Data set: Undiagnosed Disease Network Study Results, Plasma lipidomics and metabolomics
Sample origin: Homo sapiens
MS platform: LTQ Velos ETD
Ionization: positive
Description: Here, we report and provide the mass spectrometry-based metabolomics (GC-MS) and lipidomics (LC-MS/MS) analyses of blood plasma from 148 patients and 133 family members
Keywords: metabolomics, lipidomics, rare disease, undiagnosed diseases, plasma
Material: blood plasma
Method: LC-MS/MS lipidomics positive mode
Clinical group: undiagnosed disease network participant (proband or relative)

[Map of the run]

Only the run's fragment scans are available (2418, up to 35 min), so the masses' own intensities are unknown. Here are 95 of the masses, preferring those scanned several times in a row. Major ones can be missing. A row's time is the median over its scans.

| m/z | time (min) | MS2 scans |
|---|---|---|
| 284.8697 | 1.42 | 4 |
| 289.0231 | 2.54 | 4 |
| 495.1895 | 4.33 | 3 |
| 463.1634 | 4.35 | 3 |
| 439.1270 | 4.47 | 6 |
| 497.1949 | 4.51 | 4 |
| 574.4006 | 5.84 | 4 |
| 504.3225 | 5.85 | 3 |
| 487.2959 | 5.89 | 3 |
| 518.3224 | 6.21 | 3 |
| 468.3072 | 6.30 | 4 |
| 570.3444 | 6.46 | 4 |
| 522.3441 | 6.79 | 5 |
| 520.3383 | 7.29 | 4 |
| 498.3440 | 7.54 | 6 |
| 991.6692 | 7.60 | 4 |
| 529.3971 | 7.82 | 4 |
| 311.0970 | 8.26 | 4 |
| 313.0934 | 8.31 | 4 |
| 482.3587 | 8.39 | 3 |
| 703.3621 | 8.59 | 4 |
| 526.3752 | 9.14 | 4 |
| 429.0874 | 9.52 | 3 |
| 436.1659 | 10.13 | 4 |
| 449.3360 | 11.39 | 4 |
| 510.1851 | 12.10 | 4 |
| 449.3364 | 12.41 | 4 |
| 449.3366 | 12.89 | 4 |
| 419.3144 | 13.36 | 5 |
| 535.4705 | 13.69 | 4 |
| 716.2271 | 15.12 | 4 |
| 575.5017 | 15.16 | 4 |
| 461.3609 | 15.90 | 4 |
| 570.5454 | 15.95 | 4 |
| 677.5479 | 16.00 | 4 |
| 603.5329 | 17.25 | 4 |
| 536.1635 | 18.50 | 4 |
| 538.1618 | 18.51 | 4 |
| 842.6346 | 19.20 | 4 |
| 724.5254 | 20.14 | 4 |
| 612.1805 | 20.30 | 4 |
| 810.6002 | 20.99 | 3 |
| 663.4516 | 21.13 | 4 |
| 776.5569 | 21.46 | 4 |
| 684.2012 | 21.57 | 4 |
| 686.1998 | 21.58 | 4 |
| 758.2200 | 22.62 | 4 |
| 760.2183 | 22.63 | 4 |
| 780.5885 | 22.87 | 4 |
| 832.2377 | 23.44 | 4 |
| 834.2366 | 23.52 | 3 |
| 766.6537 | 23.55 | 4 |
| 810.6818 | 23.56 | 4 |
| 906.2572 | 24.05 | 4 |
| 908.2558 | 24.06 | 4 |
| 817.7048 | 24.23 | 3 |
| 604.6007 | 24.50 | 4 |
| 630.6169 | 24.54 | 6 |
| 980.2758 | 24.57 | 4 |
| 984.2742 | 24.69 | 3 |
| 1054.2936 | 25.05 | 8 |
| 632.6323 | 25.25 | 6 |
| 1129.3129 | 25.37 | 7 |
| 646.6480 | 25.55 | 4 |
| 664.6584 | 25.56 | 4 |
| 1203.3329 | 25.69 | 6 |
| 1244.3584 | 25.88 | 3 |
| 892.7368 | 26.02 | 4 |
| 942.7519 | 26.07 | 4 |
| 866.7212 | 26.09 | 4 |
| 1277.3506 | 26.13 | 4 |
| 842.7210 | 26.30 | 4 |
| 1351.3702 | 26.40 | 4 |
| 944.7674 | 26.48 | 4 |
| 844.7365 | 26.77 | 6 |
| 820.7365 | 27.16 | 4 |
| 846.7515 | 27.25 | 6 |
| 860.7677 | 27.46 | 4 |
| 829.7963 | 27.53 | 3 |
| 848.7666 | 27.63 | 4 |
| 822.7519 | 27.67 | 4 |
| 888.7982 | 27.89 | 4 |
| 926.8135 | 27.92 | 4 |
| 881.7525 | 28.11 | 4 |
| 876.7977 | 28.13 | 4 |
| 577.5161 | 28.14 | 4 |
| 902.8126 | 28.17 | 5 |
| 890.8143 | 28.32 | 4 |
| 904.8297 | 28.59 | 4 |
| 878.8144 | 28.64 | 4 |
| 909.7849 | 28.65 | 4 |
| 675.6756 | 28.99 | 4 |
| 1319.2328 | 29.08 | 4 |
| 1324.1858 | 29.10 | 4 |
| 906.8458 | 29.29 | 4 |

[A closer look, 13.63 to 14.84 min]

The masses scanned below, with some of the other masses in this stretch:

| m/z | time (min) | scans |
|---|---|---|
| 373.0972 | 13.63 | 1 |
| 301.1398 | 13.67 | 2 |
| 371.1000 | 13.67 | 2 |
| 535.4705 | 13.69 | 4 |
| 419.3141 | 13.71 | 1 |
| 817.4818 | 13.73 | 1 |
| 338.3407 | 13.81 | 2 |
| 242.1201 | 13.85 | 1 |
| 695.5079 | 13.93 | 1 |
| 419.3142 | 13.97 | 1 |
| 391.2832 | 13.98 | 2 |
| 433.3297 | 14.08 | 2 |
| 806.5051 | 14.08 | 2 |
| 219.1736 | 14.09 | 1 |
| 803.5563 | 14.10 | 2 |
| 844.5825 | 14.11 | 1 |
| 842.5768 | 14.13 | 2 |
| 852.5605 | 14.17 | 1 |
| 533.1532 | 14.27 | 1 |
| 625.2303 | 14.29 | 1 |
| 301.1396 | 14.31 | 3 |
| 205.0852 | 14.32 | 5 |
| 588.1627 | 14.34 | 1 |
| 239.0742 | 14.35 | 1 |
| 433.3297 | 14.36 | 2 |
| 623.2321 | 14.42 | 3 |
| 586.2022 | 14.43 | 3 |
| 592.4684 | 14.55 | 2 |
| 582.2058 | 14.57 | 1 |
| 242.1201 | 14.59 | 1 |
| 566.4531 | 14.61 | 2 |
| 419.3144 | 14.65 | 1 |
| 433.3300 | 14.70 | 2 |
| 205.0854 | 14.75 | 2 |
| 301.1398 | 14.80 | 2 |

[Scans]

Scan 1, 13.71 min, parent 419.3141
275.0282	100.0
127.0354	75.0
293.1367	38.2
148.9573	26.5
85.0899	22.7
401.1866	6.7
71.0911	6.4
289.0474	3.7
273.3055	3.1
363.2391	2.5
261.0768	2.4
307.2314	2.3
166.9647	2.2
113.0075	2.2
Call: The ion is C26H43O4+. This scan alone may not settle the call. Much of the strong signal is not assigned to this ion.

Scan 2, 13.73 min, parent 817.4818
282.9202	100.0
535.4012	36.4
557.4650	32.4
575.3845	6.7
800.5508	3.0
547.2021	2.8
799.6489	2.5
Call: Best ion formula, uncertain: C40H75NaO13P+. This scan alone may not settle the call. Much of the strong signal is not assigned to this ion.

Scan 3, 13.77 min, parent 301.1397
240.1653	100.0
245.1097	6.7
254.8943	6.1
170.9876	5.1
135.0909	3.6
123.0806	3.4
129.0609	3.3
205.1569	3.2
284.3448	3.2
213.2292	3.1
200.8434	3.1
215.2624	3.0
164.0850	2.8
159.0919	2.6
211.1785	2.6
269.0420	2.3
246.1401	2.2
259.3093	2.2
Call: Best ion formula, uncertain: C16H22NaO4+. This scan alone may not settle the call.

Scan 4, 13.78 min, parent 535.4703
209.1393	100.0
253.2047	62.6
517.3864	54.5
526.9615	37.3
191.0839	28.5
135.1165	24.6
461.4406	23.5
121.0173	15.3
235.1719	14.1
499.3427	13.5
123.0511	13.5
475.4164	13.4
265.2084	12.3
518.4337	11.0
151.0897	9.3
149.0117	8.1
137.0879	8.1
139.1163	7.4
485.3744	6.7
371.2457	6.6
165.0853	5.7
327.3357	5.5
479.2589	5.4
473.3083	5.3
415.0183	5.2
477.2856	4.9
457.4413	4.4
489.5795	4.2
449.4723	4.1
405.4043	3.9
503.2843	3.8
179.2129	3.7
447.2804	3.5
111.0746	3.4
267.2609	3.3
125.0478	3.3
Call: The ion is C34H63O4+. This scan alone may not settle the call. Much of the strong signal is not assigned to this ion.

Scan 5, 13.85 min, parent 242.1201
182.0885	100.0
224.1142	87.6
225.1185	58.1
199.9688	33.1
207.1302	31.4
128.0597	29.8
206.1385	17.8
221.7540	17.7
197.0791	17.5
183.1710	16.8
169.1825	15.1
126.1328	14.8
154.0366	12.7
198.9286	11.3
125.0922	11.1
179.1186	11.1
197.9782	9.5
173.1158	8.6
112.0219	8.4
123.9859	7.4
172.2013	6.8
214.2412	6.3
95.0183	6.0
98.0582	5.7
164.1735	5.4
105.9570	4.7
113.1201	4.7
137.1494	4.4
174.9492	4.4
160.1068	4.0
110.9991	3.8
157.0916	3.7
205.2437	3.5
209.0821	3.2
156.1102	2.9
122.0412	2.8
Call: Best ion formula, uncertain: C12H20NO2S+. This scan alone may not settle the call. Much of the strong signal is not assigned to this ion.

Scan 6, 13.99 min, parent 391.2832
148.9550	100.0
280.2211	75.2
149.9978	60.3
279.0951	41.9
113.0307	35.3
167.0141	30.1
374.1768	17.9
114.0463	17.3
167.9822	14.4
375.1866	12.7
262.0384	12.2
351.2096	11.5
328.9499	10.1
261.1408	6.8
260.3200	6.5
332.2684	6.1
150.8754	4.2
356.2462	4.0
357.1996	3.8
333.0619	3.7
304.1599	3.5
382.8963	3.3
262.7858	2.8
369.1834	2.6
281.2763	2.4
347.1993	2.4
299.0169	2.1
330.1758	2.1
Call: Best ion formula, uncertain: C24H39O4+. This scan alone may not settle the call. Much of the strong signal is not assigned to this ion.

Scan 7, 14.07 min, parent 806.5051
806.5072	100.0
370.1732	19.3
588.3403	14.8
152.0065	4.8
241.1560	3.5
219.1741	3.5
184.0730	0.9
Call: Fragments: 370.1732 C18H25N3NaO4+, 152.0065 C3H3N3NaO3+. Tentatively CC(C)Cc1cc(Cn2c(=O)n(Cc3cc(CC(C)C)c(O)c(C(C)(C)C)c3)c(=O)n(Cc3cc(CC(C)C)c(O)c(C(C)(C)C)c3)c2=O)cc(C(C)(C)C)c1O or a related isomer (C48H69N3O6, [M+Na]+). Class: Benzene and substituted derivatives.

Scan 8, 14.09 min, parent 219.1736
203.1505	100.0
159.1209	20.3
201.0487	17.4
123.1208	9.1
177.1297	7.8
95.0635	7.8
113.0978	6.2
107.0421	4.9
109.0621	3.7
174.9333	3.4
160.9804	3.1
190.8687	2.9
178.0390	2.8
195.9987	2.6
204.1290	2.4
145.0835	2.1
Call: Best ion formula, uncertain: C15H23O+. This scan alone may not settle the call. Much of the strong signal is not assigned to this ion.

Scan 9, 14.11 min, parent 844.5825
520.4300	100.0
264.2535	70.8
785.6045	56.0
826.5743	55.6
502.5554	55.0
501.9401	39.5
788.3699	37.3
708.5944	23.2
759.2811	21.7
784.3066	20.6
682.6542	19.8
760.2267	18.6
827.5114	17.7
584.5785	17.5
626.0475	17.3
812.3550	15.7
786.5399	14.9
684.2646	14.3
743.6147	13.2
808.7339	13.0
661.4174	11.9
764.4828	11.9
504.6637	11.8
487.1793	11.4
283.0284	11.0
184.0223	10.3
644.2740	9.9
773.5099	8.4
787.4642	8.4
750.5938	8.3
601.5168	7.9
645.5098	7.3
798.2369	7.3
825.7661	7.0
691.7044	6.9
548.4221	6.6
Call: Losses from the precursor: H2O to 826.5743. Best ion formula, uncertain: C49H83NO8P+. This scan alone may not settle the call.

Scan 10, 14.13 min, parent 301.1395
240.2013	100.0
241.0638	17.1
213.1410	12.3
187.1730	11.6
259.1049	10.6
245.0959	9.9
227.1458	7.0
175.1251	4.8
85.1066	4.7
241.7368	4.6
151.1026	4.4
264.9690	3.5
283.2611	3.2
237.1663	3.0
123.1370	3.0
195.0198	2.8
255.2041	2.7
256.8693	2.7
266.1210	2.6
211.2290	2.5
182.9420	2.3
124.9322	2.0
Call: The ion is C16H22NaO4+. Another ion of the same compound would help confirm this.

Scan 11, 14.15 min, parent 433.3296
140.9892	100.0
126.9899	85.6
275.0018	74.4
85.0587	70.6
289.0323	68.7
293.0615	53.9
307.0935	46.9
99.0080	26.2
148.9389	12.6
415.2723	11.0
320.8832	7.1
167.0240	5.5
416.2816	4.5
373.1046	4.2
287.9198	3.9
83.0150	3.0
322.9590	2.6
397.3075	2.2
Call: Best ion formula, uncertain: C27H45O4+. This scan alone may not settle the call. Much of the strong signal is not assigned to this ion.

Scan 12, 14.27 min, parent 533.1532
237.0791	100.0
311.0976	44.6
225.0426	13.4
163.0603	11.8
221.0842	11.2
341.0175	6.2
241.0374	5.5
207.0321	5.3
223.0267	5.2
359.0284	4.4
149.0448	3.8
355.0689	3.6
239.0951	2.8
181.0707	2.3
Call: Tentative formulas, best first: C20H29N4O11S+, score 0.42.

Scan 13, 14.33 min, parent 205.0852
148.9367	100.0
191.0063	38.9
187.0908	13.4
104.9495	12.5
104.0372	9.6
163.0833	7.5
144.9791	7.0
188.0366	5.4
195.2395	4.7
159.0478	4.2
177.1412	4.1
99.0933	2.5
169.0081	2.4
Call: The ion is C12H13O3+. This scan alone may not settle the call. Much of the strong signal is not assigned to this ion.

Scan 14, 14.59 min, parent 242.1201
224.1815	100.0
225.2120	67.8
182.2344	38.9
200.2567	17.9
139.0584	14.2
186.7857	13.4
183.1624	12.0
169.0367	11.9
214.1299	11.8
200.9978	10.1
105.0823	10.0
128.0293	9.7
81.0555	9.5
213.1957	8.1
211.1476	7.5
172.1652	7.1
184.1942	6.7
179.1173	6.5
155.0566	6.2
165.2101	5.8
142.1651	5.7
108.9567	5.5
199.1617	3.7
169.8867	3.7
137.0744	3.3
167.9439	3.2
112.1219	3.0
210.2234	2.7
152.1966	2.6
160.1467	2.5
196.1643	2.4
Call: Best ion formula, uncertain: C12H20NO2S+. This scan alone may not settle the call. Much of the strong signal is not assigned to this ion.

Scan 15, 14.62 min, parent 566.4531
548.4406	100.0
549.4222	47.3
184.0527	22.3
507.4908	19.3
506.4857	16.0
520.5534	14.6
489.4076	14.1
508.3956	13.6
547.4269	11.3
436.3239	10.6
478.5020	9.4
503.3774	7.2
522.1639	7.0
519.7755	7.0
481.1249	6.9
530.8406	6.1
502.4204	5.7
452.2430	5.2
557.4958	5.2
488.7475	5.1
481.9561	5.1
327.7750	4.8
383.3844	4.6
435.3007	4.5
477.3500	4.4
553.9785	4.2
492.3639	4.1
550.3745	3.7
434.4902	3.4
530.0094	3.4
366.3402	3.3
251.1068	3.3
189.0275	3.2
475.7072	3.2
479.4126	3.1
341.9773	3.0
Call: The ion is C30H65NO6P+. This scan alone may not settle the call.

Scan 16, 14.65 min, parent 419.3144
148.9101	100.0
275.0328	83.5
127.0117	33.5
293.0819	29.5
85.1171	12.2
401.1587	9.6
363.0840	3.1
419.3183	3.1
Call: The ion is C26H43O4+. This scan alone may not settle the call. Much of the strong signal is not assigned to this ion.

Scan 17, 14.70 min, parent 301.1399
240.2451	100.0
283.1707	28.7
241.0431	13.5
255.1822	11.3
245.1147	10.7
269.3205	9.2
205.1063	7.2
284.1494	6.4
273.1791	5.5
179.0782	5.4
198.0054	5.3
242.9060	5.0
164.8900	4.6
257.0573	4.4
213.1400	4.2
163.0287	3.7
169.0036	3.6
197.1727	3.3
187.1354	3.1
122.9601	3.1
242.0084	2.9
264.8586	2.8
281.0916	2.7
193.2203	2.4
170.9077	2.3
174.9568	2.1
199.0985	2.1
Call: Best ion formula, uncertain: C16H22NaO4+. This scan alone may not settle the call.

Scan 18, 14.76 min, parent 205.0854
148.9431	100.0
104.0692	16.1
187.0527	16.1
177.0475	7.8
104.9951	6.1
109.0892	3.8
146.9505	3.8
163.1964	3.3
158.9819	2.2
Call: Best ion formula, uncertain: C12H13O3+. This scan alone may not settle the call. Much of the strong signal is not assigned to this ion.

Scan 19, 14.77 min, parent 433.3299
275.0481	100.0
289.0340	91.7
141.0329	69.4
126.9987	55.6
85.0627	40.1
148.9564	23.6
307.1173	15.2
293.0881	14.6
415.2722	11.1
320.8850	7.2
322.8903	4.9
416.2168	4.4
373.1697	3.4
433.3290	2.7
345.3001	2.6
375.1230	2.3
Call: Best ion formula, uncertain: C27H45O4+. This scan alone may not settle the call. Much of the strong signal is not assigned to this ion.

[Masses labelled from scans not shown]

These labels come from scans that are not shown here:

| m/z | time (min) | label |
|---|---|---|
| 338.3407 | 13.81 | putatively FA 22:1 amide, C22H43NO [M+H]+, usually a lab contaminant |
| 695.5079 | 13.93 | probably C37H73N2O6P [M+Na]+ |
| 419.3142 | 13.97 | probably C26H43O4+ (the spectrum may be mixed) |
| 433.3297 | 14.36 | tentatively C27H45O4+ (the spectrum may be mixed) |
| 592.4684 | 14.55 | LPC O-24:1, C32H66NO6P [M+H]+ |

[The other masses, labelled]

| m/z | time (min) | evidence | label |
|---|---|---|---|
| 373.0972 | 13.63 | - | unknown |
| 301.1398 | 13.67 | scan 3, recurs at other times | tentatively C16H22NaO4+ (perhaps background, or a peak's tail) |
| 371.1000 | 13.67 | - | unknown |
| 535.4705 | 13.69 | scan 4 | probably C34H63O4+ (the spectrum may be mixed) |
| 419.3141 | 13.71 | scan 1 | probably C26H43O4+ (the spectrum may be mixed) |
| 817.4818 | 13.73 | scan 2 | tentatively C40H75NaO13P+ (the spectrum may be mixed) |
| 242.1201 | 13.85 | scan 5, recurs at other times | tentatively C12H20NO2S+ (the spectrum may be mixed) (perhaps background, or a peak's tail) |
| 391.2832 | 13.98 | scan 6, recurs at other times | tentatively C24H39O4+ (the spectrum may be mixed) (perhaps background, or a peak's tail) |
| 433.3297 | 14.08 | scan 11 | tentatively C27H45O4+ (the spectrum may be mixed) |
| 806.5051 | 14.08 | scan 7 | tentatively CC(C)Cc1cc(Cn2c(=O)n(Cc3cc(CC(C)C)c(O)c(C(C)(C)C)c3)c(=O)n(Cc3cc(CC(C)C)c(O)c(C(C)(C)C)c3)c2=O)cc(C(C)(C)C)c1O or an isomer, C48H69N3O6 [M+Na]+, usually a lab contaminant |
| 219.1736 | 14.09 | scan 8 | tentatively C15H23O+ (the spectrum may be mixed) |
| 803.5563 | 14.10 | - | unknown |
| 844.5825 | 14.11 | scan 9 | tentatively C49H83NO8P+ |
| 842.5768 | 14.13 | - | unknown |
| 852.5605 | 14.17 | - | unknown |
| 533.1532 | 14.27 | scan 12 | unknown |
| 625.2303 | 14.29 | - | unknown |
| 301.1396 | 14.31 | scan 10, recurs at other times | probably C16H22NaO4+ (perhaps background, or a peak's tail) |
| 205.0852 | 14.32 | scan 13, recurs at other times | probably C12H13O3+ (the spectrum may be mixed) (perhaps background, or a peak's tail) |
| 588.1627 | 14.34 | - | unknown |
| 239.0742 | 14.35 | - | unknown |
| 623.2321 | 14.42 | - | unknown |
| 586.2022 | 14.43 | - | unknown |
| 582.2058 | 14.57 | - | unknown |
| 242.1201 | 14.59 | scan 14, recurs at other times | tentatively C12H20NO2S+ (the spectrum may be mixed) (perhaps background, or a peak's tail) |
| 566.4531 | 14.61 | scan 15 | probably C30H65NO6P+ |
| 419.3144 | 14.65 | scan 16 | probably C26H43O4+ (the spectrum may be mixed) |
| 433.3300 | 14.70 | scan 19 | tentatively C27H45O4+ (the spectrum may be mixed) |
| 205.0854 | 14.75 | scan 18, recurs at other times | tentatively C12H13O3+ (the spectrum may be mixed) (perhaps background, or a peak's tail) |
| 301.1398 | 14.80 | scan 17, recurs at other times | tentatively C16H22NaO4+ (perhaps background, or a peak's tail) |